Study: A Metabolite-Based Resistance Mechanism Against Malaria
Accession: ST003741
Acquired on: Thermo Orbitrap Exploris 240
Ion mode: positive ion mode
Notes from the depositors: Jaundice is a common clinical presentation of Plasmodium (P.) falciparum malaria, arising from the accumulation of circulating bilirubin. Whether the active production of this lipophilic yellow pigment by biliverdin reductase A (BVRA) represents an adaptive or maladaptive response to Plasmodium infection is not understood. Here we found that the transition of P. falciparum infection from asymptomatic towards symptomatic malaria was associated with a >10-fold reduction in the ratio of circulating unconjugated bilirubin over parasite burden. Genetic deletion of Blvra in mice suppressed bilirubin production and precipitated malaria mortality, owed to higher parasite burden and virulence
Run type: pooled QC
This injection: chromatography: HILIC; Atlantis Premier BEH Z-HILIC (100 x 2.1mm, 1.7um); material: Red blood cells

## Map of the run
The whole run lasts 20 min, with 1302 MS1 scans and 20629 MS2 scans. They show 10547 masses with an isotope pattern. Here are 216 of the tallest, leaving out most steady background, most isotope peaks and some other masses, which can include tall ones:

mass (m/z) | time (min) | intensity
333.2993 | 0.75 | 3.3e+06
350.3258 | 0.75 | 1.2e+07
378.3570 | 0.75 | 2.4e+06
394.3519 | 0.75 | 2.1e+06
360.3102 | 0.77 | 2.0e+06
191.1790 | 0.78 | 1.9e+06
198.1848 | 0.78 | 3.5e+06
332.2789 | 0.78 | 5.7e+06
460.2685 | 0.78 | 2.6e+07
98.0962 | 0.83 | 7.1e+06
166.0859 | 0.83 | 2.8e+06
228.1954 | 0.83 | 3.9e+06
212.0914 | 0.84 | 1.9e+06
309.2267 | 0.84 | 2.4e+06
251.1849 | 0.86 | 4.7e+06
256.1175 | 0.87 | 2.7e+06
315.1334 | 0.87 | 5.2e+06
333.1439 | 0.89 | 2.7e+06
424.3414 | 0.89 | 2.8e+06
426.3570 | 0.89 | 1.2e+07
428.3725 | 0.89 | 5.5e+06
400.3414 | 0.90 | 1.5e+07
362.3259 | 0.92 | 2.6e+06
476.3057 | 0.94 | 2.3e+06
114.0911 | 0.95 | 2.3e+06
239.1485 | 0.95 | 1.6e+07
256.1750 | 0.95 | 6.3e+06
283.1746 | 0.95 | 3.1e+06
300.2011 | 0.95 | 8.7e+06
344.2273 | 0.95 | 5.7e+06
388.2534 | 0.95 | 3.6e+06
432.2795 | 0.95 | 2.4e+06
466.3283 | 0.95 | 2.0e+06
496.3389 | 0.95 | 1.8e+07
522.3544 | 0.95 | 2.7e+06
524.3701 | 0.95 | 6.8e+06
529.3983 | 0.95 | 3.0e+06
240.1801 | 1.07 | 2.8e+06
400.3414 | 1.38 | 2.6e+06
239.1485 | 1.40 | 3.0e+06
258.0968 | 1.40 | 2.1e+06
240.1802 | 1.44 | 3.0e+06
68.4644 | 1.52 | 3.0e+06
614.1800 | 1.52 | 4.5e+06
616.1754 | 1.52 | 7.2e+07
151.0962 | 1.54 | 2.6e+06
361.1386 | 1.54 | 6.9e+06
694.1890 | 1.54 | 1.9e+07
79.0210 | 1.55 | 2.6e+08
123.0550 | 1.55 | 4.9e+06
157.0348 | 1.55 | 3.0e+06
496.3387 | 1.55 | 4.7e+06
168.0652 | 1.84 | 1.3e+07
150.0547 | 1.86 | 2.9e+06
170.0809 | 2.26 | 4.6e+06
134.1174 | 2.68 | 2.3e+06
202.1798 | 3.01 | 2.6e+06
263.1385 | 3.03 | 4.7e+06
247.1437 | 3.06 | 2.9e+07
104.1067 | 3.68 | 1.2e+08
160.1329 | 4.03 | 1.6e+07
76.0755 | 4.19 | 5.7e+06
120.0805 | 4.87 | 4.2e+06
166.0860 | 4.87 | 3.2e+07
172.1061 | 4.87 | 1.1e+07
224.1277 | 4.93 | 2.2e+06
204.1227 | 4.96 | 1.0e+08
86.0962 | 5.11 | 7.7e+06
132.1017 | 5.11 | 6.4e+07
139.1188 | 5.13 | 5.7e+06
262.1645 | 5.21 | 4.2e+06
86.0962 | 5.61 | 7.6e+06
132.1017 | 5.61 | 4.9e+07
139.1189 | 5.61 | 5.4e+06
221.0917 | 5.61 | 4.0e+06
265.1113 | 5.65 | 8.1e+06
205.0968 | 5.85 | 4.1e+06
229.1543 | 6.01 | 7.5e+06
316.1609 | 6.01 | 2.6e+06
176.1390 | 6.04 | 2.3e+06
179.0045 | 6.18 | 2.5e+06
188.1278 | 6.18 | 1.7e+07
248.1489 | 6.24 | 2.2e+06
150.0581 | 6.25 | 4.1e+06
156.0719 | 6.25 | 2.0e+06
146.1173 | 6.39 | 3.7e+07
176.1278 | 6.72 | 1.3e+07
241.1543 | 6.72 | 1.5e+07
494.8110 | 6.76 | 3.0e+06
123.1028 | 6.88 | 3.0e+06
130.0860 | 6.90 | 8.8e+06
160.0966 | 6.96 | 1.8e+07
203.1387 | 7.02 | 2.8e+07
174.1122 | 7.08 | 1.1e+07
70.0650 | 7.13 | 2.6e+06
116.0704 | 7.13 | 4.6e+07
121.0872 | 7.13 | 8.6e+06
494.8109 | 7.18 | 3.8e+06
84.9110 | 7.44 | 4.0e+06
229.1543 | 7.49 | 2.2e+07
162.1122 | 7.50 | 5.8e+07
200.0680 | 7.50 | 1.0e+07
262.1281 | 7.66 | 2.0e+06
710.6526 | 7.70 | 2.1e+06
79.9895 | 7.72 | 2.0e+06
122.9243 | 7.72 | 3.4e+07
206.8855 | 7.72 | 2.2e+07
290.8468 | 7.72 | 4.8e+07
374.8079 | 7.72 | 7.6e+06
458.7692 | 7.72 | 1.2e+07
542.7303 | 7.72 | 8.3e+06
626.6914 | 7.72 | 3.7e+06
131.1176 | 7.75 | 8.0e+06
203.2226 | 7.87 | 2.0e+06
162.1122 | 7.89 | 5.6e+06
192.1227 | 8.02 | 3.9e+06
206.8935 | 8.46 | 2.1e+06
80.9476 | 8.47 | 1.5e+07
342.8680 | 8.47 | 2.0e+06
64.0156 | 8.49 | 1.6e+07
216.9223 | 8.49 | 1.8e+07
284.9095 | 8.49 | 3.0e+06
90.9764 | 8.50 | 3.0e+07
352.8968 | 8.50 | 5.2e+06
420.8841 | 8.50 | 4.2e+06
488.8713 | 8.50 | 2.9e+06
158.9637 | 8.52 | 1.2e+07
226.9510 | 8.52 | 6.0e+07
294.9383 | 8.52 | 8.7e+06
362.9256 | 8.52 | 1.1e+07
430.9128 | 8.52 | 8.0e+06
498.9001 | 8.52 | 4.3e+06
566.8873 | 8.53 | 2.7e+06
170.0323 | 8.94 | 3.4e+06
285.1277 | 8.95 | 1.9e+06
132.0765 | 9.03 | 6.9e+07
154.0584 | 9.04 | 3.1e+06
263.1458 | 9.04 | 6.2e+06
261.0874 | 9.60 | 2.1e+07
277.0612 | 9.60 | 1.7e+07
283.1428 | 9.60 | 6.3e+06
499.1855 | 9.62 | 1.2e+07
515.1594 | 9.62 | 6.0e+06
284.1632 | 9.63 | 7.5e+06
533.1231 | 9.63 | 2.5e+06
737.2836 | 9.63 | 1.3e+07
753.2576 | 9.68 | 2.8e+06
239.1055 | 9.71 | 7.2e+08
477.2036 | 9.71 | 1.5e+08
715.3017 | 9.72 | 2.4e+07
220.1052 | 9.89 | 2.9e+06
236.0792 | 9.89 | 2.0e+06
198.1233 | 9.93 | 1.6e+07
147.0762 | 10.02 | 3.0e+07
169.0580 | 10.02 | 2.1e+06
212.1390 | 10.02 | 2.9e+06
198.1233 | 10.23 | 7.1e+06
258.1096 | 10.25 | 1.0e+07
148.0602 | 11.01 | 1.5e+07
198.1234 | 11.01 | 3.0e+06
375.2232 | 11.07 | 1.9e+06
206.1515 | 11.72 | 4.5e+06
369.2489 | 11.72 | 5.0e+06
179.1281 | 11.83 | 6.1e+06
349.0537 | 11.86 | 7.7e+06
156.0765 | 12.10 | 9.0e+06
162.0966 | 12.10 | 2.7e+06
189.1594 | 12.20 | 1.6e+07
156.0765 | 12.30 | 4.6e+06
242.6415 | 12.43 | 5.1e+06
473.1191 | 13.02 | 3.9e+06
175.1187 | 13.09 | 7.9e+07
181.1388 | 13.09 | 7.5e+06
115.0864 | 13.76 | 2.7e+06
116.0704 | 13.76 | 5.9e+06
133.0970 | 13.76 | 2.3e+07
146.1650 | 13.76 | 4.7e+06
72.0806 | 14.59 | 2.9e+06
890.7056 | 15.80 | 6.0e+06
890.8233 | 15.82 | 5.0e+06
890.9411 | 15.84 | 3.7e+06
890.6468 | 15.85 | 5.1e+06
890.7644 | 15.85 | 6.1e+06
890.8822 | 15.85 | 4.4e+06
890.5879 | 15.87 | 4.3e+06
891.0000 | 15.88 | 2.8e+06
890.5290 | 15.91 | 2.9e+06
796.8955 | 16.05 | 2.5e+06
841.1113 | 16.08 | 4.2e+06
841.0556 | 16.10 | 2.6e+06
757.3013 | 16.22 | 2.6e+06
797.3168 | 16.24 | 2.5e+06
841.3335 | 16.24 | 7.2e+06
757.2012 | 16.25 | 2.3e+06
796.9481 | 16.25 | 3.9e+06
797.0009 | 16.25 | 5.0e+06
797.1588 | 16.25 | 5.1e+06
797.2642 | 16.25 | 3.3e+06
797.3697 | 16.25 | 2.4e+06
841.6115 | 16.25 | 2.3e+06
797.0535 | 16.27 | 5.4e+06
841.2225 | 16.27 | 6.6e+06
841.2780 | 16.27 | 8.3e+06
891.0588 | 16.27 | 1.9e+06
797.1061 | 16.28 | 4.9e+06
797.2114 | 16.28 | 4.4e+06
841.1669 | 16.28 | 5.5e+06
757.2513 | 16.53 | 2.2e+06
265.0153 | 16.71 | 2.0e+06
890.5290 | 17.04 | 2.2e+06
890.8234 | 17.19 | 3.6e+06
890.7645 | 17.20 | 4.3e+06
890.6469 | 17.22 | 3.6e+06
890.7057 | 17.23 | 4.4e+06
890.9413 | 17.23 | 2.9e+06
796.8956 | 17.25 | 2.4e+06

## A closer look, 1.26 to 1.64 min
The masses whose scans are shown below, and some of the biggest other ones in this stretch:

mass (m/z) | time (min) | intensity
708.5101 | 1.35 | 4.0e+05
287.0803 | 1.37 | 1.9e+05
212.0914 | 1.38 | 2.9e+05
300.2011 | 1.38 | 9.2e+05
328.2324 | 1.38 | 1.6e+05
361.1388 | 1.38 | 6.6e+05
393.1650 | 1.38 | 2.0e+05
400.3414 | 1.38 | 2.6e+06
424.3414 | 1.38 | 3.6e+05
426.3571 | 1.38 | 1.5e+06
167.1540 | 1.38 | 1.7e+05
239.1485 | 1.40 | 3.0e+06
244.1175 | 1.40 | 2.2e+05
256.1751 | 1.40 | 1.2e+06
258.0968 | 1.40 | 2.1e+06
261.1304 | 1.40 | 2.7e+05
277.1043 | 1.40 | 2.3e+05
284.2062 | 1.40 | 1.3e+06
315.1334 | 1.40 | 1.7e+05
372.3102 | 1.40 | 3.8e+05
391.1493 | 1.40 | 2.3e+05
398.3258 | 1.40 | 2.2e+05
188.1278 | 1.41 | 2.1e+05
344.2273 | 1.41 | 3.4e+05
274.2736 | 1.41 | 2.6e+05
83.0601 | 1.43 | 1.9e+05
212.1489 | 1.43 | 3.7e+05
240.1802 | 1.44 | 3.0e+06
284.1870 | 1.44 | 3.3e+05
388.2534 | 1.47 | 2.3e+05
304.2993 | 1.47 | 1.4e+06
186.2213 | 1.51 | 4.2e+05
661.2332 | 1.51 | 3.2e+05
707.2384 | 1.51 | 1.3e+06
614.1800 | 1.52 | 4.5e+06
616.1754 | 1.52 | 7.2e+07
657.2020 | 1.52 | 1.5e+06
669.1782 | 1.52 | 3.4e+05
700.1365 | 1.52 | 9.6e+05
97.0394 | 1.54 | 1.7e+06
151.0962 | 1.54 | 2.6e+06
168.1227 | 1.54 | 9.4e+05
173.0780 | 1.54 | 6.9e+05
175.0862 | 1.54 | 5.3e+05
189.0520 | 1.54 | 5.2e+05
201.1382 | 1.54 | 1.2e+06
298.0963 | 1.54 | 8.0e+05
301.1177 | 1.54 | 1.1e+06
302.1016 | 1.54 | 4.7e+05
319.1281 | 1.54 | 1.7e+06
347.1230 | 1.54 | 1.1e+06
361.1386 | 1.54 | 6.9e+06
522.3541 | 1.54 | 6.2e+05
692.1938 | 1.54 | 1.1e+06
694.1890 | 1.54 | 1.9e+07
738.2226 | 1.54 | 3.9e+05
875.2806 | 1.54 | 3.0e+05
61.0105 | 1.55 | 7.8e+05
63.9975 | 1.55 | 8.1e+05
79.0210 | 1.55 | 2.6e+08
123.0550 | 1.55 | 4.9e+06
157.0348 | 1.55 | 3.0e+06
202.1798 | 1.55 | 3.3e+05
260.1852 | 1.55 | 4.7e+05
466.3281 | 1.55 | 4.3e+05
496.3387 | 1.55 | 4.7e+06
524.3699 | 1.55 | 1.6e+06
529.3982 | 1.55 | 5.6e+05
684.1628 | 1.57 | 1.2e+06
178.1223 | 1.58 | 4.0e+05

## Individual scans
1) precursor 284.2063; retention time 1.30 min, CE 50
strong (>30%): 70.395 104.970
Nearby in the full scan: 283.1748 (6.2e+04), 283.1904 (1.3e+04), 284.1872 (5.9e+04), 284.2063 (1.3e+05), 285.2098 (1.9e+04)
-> Ion formula probably C12H30NO6+. A better scan would help confirm this. Some main peaks are unassigned, so the spectrum may be mixed.

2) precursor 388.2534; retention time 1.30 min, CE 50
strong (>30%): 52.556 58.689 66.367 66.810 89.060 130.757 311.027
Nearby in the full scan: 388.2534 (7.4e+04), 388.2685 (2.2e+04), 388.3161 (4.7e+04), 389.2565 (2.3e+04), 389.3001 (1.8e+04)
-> Ion formula probably C16H38NO9+. A better scan would help confirm this. Some main peaks are unassigned, so the spectrum may be mixed. The spectrum may be mixed.

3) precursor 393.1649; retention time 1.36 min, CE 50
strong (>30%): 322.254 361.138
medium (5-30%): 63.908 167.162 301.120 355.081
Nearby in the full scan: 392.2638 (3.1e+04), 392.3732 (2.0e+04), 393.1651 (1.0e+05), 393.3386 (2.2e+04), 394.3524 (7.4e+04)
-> Ion formula probably C19H25N2O7+. A better scan would help confirm this.

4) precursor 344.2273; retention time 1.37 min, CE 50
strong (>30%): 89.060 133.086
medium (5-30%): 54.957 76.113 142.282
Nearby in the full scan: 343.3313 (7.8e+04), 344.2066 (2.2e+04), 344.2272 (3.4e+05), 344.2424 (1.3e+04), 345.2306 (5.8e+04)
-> Likely heptaethylene glycol, OCCOCCOCCOCCOCCOCCOCCO (C14H30O8, [M+NH4]+). Estimated probability 0.90.
Peak formulas, by exact mass:
  133.086 = C6H13O3+ (piece *CCOCCOCCO)
  89.060 = C4H9O2+ (piece *CCOCCO)
Candidates for C14H30O8 [M+NH4]+, with the chance of each:
  heptaethylene glycol, OCCOCCOCCOCCOCCOCCOCCO: 90%
  other: 10%

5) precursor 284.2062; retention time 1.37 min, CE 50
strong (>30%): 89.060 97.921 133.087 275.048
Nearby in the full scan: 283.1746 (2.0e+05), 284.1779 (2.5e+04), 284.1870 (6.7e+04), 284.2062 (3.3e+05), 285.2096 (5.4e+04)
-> Ion formula probably C12H30NO6+. A better scan would help confirm this.

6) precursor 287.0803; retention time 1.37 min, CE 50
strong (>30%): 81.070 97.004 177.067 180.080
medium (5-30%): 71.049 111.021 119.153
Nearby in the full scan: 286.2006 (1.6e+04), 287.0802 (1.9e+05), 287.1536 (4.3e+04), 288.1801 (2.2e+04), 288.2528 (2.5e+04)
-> Ion formula probably C9H21O6P2+. Estimated probability 0.70.
Peak formulas, by exact mass:
  177.067 = C7H14O3P+
  111.021 = C2H8O3P+
  97.004 = CH6O3P+
  81.070 = C6H9+
  71.049 = C4H7O+
Candidates for C9H20O6P2 [M+H]+, with the chance of each:
  CCC1(COP(C)(=O)OC)COP(C)(=O)OC1: 37%
  other: 63%

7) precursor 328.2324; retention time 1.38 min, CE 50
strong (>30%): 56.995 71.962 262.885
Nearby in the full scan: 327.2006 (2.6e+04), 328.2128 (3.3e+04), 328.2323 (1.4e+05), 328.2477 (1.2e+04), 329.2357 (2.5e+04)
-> The ion is C14H34NO7+. A better scan would help confirm this. Some main peaks are unassigned, so the spectrum may be mixed.

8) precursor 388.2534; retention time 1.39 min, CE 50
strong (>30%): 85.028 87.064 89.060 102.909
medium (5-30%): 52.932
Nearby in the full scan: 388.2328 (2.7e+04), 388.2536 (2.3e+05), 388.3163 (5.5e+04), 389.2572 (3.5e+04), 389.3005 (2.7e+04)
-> Likely Octaethylene glycol, OCCOCCOCCOCCOCCOCCOCCOCCO (C16H34O9, [M+NH4]+). Estimated probability 0.81.
Peak formulas, by exact mass:
  89.060 = C4H9O2+ (piece *CCOCCO)
  85.028 = C4H5O2+
Candidates for C16H34O9 [M+NH4]+, with the chance of each:
  Octaethylene glycol, OCCOCCOCCOCCOCCOCCOCCOCCO: 81%
  other: 19%

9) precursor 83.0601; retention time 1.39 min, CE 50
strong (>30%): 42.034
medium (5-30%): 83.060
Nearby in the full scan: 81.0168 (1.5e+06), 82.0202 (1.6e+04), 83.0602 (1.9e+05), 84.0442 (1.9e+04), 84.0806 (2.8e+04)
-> The ion is C4H7N2+. A better scan would help confirm this. Estimated probability 0.97.
Peak formulas, by exact mass:
  83.060 = precursor
  42.034 = C2H4N+ (loss of C2H3N)

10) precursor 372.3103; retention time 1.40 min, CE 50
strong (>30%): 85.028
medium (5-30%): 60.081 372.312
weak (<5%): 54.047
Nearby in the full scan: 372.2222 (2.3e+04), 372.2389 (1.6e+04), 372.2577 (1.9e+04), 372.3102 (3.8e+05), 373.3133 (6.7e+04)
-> The ion is C21H42NO4+. Estimated probability 0.92. Class: Fatty Acyls.
Peak formulas, by exact mass:
  372.312 = precursor
  85.028 = C4H5O2+
  60.081 = C3H10N+

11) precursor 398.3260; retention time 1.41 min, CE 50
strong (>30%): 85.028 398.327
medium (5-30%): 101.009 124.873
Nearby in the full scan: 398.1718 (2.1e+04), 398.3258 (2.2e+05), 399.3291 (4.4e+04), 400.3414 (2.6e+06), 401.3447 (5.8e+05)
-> Ion formula probably C23H44NO4+. Estimated probability 0.81.
Peak formulas, by exact mass:
  398.327 = precursor
  85.028 = C4H5O2+

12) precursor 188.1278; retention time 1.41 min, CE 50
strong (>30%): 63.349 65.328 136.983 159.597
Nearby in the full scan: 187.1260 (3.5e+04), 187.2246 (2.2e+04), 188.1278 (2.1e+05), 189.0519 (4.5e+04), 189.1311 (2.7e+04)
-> Ion formula probably C9H18NO3+. A better scan would help confirm this. Some main peaks are unassigned, so the spectrum may be mixed.

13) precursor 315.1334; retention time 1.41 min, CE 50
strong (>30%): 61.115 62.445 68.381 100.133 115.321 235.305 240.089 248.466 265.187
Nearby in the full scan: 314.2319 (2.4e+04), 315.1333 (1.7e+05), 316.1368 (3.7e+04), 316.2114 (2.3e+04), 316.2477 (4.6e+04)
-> Ion formula probably C17H19N2O4+. Some main peaks are unassigned, so the spectrum may be mixed.

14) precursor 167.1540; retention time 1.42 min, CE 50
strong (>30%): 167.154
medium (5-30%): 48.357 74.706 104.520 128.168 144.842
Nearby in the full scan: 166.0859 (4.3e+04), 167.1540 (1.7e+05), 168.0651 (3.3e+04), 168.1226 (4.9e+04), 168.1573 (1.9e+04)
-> The ion is C10H19N2+. A better scan would help confirm this.

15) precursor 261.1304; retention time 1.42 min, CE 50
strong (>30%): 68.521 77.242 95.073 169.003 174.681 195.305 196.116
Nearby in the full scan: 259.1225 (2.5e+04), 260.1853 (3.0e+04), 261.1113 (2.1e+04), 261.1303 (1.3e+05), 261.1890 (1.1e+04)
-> Ion formula probably C10H22NaO6+. Another ion of the same compound would help confirm this. Some main peaks are unassigned, so the spectrum may be mixed.

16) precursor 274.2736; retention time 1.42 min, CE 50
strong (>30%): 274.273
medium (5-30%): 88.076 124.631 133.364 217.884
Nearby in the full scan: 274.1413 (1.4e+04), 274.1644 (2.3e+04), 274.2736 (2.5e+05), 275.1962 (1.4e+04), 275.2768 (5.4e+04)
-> The ion is C16H36NO2+. A better scan would help confirm this.

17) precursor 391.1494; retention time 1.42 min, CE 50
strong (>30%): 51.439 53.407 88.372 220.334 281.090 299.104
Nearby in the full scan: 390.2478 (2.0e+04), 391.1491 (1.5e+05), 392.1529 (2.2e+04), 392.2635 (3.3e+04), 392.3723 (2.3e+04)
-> Ion formula probably C19H23N2O7+. A better scan would help confirm this. Some main peaks are unassigned, so the spectrum may be mixed.

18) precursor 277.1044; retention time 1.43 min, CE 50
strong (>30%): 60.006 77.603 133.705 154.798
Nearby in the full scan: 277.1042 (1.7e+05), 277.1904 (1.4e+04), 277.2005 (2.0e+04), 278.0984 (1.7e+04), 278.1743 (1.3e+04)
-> The ion is C10H22KO6+. Another ion of the same compound would help confirm this. Some main peaks are unassigned, so the spectrum may be mixed.

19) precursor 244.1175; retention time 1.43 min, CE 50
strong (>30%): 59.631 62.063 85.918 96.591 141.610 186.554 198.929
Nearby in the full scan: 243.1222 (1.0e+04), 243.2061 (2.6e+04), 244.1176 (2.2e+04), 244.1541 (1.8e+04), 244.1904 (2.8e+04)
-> Ion formula probably C11H18NO5+. Some main peaks are unassigned, so the spectrum may be mixed. The spectrum may be mixed.

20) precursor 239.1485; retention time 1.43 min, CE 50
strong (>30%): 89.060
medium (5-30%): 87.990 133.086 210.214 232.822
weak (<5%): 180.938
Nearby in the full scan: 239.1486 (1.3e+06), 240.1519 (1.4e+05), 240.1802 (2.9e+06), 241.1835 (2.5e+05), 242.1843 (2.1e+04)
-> Comes out with scan 15, and together they fit one molecule, C10H22O6, as [M+Na]+ there and [M+H]+ here. Likely pentaethylene glycol, OCCOCCOCCOCCOCCO (C10H22O6, [M+H]+). Estimated probability 0.86. Class: Organooxygen compounds.
Peak formulas, by exact mass:
  133.086 = C6H13O3+ (piece *CCOCCOCCO)
  89.060 = C4H9O2+ (piece *CCOCCO)
Candidates for C10H22O6 [M+H]+, with the chance of each:
  pentaethylene glycol, OCCOCCOCCOCCOCCO: 86%
  other: 14%

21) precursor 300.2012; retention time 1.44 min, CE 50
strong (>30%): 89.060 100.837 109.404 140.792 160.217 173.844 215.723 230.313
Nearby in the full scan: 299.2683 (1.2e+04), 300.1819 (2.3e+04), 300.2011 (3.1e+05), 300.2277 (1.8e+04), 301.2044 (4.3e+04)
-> The ion is C12H30NO7+. A better scan would help confirm this. Some main peaks are unassigned, so the spectrum may be mixed.

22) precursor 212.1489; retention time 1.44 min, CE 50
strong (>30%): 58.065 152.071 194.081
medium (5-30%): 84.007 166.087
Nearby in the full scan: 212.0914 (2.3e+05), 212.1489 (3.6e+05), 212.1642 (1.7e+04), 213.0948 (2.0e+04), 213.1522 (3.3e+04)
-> Ion formula probably C8H22NO5+. A better scan would help confirm this. Some main peaks are unassigned, so the spectrum may be mixed.

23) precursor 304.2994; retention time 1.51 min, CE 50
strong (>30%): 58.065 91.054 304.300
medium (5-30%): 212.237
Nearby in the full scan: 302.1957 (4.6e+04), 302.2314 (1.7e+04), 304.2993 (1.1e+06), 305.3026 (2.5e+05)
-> The ion is C21H38N+. Estimated probability 1.00. Class: Benzene and substituted derivatives.
Peak formulas, by exact mass:
  304.300 = precursor
  212.237 = C14H30N+ (loss of C7H8)
  91.054 = C7H7+
  58.065 = C3H8N+

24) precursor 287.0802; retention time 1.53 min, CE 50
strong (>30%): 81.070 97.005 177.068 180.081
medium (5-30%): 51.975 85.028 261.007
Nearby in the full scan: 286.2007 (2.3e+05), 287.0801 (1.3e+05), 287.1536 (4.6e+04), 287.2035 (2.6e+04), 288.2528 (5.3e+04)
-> Ion C9H21O6P2+, likely [M+H]+ of C9H20O6P2; structure open. Estimated probability 0.72.
Peak formulas, by exact mass:
  177.068 = C7H14O3P+
  97.005 = CH6O3P+
  85.028 = C4H5O2+
  81.070 = C6H9+
Candidates for C9H20O6P2 [M+H]+, with the chance of each:
  CCC1(COP(C)(=O)OC)COP(C)(=O)OC1: 39%
  other: 61%

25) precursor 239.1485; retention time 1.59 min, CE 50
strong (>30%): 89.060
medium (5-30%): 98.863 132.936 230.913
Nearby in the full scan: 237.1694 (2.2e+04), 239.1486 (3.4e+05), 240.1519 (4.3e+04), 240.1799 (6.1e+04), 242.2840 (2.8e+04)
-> Comes out with scan 15, and together they fit one molecule, C10H22O6, as [M+Na]+ there and [M+H]+ here. Tentatively pentaethylene glycol, OCCOCCOCCOCCOCCO (C10H22O6, [M+H]+). Estimated probability 0.51.
Peak formulas, by exact mass:
  89.060 = C4H9O2+
Candidates for C10H22O6 [M+H]+, with the chance of each:
  pentaethylene glycol, OCCOCCOCCOCCOCCO: 51%
  other: 49%

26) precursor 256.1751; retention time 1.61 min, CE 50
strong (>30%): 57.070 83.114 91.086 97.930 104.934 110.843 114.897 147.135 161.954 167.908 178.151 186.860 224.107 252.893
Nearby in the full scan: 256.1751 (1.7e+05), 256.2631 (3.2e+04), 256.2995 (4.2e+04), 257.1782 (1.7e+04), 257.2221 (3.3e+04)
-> Comes out with scan 20, and together they fit one molecule, C10H22O6, as [M+H]+ there and [M+NH4]+ here. The ion is then C10H26NO6+.

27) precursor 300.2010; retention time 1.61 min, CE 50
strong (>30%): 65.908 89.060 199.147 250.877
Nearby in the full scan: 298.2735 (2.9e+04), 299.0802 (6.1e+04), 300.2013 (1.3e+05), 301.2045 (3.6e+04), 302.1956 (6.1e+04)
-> The ion is C12H30NO7+. A better scan would help confirm this. Some main peaks are unassigned, so the spectrum may be mixed.

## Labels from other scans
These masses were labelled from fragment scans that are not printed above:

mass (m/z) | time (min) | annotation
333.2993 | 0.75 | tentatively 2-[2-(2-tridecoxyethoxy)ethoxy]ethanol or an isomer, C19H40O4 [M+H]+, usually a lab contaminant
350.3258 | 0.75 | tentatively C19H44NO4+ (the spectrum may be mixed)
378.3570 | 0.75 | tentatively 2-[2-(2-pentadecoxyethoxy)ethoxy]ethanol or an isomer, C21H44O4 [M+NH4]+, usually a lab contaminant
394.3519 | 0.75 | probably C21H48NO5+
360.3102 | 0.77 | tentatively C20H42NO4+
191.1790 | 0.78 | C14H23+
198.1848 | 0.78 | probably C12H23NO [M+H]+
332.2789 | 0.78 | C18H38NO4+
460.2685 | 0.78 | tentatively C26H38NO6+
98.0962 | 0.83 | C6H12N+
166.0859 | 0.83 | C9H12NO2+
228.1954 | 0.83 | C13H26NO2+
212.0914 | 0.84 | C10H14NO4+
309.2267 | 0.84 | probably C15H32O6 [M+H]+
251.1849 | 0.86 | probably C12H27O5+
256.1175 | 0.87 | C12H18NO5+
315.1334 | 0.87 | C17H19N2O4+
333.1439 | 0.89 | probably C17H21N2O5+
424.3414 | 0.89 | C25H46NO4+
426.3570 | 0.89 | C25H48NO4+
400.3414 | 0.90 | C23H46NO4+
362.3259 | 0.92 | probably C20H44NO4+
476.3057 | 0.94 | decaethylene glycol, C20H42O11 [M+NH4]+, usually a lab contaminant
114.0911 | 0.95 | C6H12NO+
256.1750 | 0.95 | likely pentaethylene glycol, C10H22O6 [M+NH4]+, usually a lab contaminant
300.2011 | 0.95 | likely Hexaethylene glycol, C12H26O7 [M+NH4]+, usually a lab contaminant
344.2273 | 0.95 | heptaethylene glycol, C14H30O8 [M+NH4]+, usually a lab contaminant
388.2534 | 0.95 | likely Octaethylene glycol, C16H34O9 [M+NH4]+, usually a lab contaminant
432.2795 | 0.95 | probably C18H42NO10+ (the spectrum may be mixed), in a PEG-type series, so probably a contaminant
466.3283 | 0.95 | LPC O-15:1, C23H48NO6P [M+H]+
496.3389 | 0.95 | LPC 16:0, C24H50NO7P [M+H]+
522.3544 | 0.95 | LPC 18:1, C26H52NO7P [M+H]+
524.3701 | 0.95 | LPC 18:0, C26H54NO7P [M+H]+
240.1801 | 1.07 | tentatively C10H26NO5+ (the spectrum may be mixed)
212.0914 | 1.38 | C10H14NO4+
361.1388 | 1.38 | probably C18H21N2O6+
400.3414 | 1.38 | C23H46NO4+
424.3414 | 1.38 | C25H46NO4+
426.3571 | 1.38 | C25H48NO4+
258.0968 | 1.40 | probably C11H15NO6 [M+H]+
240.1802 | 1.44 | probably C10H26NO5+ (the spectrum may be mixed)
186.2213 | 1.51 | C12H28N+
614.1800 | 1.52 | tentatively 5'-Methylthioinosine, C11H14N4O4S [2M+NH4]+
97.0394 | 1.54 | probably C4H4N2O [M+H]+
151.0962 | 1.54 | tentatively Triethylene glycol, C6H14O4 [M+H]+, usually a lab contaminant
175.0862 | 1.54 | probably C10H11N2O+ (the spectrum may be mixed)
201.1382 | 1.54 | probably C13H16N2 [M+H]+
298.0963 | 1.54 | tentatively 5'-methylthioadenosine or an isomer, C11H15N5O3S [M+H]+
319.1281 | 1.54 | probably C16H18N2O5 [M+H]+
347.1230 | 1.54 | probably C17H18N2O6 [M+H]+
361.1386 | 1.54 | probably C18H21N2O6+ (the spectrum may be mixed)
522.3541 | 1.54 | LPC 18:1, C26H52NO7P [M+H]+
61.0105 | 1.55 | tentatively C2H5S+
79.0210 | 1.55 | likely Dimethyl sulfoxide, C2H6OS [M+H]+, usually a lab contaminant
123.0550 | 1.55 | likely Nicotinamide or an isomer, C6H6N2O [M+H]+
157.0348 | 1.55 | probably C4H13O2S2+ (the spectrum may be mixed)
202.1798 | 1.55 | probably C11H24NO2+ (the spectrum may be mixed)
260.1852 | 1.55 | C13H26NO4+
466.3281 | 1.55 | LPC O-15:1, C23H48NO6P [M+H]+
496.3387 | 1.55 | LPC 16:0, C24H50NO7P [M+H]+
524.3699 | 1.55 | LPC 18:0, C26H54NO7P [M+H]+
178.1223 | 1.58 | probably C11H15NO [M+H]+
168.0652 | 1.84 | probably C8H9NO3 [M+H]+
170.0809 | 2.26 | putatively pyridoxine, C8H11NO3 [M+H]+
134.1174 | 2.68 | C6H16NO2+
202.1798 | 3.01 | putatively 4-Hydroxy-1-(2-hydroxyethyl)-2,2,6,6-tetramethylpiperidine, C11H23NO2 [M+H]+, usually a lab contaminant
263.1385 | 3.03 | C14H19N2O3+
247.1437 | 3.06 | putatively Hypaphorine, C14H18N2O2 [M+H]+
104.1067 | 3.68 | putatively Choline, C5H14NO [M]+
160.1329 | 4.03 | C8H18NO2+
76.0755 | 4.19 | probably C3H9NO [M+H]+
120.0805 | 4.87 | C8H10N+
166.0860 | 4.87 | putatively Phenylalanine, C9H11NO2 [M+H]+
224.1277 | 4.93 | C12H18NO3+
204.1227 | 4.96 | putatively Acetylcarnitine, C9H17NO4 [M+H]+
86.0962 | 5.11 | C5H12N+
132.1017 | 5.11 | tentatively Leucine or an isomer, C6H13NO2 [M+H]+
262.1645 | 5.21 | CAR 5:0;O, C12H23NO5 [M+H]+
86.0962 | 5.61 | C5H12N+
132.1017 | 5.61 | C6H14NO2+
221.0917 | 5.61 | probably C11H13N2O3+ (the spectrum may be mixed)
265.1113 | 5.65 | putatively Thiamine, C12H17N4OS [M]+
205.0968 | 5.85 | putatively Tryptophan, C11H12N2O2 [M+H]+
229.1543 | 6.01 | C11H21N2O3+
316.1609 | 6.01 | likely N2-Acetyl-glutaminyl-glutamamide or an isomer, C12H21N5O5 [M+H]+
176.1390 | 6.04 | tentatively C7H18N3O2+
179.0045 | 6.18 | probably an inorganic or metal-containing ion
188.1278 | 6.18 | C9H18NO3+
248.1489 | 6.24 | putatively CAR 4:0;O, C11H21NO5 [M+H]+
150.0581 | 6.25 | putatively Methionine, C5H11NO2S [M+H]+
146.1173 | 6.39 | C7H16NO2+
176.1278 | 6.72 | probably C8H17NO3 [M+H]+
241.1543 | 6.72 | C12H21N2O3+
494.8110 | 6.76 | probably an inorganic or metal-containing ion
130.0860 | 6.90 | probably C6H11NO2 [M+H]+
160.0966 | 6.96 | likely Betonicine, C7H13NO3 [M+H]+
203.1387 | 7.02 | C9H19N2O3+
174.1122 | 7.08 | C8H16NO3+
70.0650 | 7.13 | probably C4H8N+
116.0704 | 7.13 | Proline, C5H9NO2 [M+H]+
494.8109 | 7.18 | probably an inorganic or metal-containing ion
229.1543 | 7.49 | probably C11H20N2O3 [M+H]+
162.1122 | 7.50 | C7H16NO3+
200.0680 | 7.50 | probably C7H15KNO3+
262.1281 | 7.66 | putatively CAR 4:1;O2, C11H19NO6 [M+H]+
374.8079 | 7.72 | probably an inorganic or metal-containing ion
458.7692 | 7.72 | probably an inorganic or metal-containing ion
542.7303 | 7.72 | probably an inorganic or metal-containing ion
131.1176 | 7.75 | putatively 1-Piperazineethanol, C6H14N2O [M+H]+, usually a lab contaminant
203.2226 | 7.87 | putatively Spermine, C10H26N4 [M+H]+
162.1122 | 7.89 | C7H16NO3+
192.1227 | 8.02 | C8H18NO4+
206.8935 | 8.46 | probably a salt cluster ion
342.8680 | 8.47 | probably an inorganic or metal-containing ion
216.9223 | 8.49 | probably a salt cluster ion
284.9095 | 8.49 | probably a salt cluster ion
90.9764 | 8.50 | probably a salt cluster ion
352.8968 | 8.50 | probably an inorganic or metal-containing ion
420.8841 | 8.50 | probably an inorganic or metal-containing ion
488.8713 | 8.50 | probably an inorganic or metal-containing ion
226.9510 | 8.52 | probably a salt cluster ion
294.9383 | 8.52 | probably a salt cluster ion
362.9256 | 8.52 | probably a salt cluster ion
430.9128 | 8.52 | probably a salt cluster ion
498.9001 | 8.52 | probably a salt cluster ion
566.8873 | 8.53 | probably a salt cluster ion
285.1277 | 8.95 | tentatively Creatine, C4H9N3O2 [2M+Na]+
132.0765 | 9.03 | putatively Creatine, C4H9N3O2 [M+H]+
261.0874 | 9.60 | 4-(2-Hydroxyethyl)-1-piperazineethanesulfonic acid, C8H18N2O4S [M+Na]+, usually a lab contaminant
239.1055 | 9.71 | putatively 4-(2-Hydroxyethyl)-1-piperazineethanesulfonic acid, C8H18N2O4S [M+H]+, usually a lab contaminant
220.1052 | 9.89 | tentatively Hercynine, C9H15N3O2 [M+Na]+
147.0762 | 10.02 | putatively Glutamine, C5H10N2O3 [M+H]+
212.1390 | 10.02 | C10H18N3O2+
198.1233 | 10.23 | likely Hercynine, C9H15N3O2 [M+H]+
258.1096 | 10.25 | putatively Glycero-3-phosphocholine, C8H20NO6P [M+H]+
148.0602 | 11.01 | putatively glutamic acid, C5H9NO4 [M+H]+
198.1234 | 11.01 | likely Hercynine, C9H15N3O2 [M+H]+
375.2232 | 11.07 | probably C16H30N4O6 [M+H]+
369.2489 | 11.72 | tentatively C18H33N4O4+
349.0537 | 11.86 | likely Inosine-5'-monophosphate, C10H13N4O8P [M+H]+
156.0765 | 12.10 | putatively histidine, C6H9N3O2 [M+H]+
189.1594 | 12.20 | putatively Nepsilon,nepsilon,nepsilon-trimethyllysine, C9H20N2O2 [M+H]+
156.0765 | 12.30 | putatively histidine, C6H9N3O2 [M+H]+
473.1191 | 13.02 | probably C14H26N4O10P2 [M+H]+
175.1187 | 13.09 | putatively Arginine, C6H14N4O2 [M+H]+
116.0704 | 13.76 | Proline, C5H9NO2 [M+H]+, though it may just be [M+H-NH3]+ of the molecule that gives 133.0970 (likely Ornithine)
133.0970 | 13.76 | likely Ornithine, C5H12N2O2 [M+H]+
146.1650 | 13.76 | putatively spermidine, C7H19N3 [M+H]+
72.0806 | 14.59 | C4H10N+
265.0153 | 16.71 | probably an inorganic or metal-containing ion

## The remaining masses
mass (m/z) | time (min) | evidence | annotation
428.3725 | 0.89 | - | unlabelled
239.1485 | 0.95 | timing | probably [M+H]+ of the molecule that gives 256.1750 (likely pentaethylene glycol), usually a lab contaminant
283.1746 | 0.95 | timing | probably [M+H]+ of the molecule that gives 300.2011 (likely Hexaethylene glycol), usually a lab contaminant
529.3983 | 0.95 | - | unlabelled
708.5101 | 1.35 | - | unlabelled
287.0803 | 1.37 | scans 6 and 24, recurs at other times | probably C9H20O6P2 [M+H]+ (perhaps background, or a peak's tail)
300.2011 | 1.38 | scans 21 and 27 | probably C12H30NO7+ (the spectrum may be mixed), in a PEG-type series, so probably a contaminant
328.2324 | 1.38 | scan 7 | probably C14H34NO7+ (the spectrum may be mixed)
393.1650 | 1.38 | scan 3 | tentatively C19H25N2O7+
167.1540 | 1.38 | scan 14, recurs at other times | probably C10H19N2+ (perhaps background, or a peak's tail)
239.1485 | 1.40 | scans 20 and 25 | likely pentaethylene glycol, C10H22O6 [M+H]+, usually a lab contaminant
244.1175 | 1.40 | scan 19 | tentatively C11H18NO5+ (the spectrum may be mixed)
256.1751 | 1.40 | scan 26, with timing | probably [M+NH4]+ of the molecule that gives 239.1485 (likely pentaethylene glycol), usually a lab contaminant
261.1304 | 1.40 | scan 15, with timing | probably [M+Na]+ of the molecule that gives 239.1485 (likely pentaethylene glycol), usually a lab contaminant
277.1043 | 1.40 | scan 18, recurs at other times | probably C10H22KO6+ (the spectrum may be mixed) (perhaps background, or a peak's tail)
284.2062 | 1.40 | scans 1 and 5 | tentatively C12H30NO6+ (the spectrum may be mixed)
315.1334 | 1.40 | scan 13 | tentatively C17H19N2O4+ (the spectrum may be mixed)
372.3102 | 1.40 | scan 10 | C21H42NO4+
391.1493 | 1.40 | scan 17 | tentatively C19H23N2O7+ (the spectrum may be mixed)
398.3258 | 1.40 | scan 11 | tentatively C23H44NO4+
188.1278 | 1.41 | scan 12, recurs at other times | tentatively C9H18NO3+ (the spectrum may be mixed) (perhaps background, or a peak's tail)
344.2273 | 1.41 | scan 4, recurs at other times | likely heptaethylene glycol, C14H30O8 [M+NH4]+, usually a lab contaminant (perhaps background, or a peak's tail)
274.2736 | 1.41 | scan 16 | probably C16H36NO2+
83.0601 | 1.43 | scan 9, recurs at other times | probably C4H7N2+ (perhaps background, or a peak's tail)
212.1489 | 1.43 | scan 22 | tentatively C8H22NO5+ (the spectrum may be mixed), in a PEG-type series, so probably a contaminant
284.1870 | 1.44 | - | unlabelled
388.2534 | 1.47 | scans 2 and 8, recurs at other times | likely Octaethylene glycol, C16H34O9 [M+NH4]+, usually a lab contaminant (perhaps background, or a peak's tail)
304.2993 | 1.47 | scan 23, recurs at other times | C21H38N+ (perhaps background, or a peak's tail)
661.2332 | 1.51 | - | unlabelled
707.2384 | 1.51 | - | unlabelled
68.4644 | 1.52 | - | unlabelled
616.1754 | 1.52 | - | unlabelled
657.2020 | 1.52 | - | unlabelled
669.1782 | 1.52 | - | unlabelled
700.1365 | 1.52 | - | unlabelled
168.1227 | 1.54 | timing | probably [M+NH4]+ of the molecule that gives 151.0962 (tentatively Triethylene glycol), usually a lab contaminant
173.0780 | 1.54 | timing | probably [M+Na]+ of the molecule that gives 151.0962 (tentatively Triethylene glycol), usually a lab contaminant
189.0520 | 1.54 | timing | probably [M+K]+ of the molecule that gives 151.0962 (tentatively Triethylene glycol), usually a lab contaminant
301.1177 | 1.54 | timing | probably [M+H-H2O]+ of the molecule that gives 319.1281 (C16H18N2O5)
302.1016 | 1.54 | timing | probably [M+H-NH3]+ of the molecule that gives 319.1281 (C16H18N2O5)
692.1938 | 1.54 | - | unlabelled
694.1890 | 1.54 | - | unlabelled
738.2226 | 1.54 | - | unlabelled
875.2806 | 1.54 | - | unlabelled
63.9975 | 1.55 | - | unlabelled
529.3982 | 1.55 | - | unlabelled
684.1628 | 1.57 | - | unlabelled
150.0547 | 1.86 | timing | probably [M+H-H2O]+ of the molecule that gives 168.0652 (C8H9NO3)
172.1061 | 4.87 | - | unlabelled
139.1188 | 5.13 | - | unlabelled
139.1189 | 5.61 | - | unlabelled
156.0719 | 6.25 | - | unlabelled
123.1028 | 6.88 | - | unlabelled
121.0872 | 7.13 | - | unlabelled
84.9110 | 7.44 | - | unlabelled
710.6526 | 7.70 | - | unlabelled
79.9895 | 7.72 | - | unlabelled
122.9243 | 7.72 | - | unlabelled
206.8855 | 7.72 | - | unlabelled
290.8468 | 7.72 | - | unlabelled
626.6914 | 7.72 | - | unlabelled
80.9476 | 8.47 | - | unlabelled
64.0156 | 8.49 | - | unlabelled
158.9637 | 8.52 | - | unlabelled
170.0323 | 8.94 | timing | probably [M+K]+ of the molecule that gives 285.1277 (tentatively Creatine)
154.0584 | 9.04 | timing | probably [M+Na]+ of the molecule that gives 132.0765 (putatively Creatine)
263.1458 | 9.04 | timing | probably [2M+H]+ of the molecule that gives 132.0765 (putatively Creatine)
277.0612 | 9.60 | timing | probably [M+K]+ of the molecule that gives 261.0874 (C8H18N2O4S), usually a lab contaminant
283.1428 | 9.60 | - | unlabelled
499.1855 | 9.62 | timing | probably [2M+Na]+ of the molecule that gives 261.0874 (C8H18N2O4S), usually a lab contaminant
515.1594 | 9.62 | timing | probably [2M+K]+ of the molecule that gives 261.0874 (C8H18N2O4S), usually a lab contaminant
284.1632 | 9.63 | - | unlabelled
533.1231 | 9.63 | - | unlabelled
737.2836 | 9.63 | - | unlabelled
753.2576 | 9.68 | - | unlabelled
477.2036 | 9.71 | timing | probably [2M+H]+ of the molecule that gives 239.1055 (C8H18N2O4S), usually a lab contaminant
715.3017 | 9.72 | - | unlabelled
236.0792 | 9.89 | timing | probably [M+K]+ of the molecule that gives 220.1052 (tentatively Hercynine)
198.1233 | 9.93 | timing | probably [M+H]+ of the molecule that gives 220.1052 (tentatively Hercynine)
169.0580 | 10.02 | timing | probably [M+Na]+ of the molecule that gives 147.0762 (putatively Glutamine)
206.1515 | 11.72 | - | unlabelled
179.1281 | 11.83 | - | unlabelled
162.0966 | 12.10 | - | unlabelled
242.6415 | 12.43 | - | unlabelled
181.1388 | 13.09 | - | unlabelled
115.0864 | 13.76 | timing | probably [M+H-H2O]+ of the molecule that gives 133.0970 (likely Ornithine)
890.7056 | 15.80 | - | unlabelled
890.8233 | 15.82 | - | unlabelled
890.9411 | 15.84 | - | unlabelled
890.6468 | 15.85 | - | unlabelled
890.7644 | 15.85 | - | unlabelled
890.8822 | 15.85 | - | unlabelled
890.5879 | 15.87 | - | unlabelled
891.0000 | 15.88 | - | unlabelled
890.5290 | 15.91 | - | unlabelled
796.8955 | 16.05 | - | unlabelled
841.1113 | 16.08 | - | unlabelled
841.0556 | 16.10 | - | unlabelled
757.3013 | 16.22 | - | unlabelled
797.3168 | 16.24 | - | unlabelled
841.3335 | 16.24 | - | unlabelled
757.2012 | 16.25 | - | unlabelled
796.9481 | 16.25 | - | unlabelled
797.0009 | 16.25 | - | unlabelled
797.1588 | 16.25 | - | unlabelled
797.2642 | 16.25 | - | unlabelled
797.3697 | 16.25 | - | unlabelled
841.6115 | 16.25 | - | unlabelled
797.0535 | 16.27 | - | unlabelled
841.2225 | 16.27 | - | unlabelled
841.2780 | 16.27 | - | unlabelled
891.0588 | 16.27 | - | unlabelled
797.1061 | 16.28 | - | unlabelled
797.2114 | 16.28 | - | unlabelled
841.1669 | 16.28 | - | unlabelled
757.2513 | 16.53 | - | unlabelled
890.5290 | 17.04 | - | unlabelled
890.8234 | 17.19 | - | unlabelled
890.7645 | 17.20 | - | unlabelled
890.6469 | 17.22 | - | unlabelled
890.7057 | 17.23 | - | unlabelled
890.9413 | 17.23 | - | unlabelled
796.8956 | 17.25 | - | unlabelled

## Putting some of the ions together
- At 0.95 min, 2 masses probably come from one molecule, likely Hexaethylene glycol (C12H26O7), usually a lab contaminant: 300.2011 [M+NH4]+ and 283.1746 [M+H]+.
- At 0.95 min, 2 masses probably come from one molecule, likely pentaethylene glycol (C10H22O6), usually a lab contaminant: 256.1750 [M+NH4]+ and 239.1485 [M+H]+.
- At 1.40 min, 3 masses probably come from one molecule, likely pentaethylene glycol (C10H22O6), usually a lab contaminant: 239.1485 [M+H]+, 261.1304 [M+Na]+ and 256.1751 [M+NH4]+.
- At 1.54 min, 4 masses probably come from one molecule, tentatively Triethylene glycol (C6H14O4), usually a lab contaminant: 151.0962 [M+H]+, 173.0780 [M+Na]+, 168.1227 [M+NH4]+ and 189.0520 [M+K]+.
- At 1.54 min, 3 masses probably come from one molecule, C16H18N2O5: 319.1281 [M+H]+, 301.1177 [M+H-H2O]+ and 302.1016 [M+H-NH3]+.
- At 1.84 min, 2 masses probably come from one molecule, C8H9NO3: 168.0652 [M+H]+ and 150.0547 [M+H-H2O]+.
- At 8.95 min, 2 masses probably come from one molecule, tentatively Creatine (C4H9N3O2): 285.1277 [2M+Na]+ and 170.0323 [M+K]+.
- At 9.03 min, 3 masses probably come from one molecule, putatively Creatine (C4H9N3O2): 132.0765 [M+H]+, 154.0584 [M+Na]+ and 263.1458 [2M+H]+.
- At 9.60 min, 4 masses probably come from one molecule, 4-(2-Hydroxyethyl)-1-piperazineethanesulfonic acid (C8H18N2O4S), usually a lab contaminant: 261.0874 [M+Na]+, 277.0612 [M+K]+, 499.1855 [2M+Na]+ and 515.1594 [2M+K]+.
- At 9.71 min, 2 masses probably come from one molecule, putatively 4-(2-Hydroxyethyl)-1-piperazineethanesulfonic acid (C8H18N2O4S), usually a lab contaminant: 239.1055 [M+H]+ and 477.2036 [2M+H]+.
- At 9.89 min, 3 masses probably come from one molecule, tentatively Hercynine (C9H15N3O2): 220.1052 [M+Na]+, 198.1233 [M+H]+ and 236.0792 [M+K]+.
- At 10.02 min, 2 masses probably come from one molecule, putatively Glutamine (C5H10N2O3): 147.0762 [M+H]+ and 169.0580 [M+Na]+.
- At 13.76 min, 2 masses probably come from one molecule, likely Ornithine (C5H12N2O2): 133.0970 [M+H]+ and 115.0864 [M+H-H2O]+.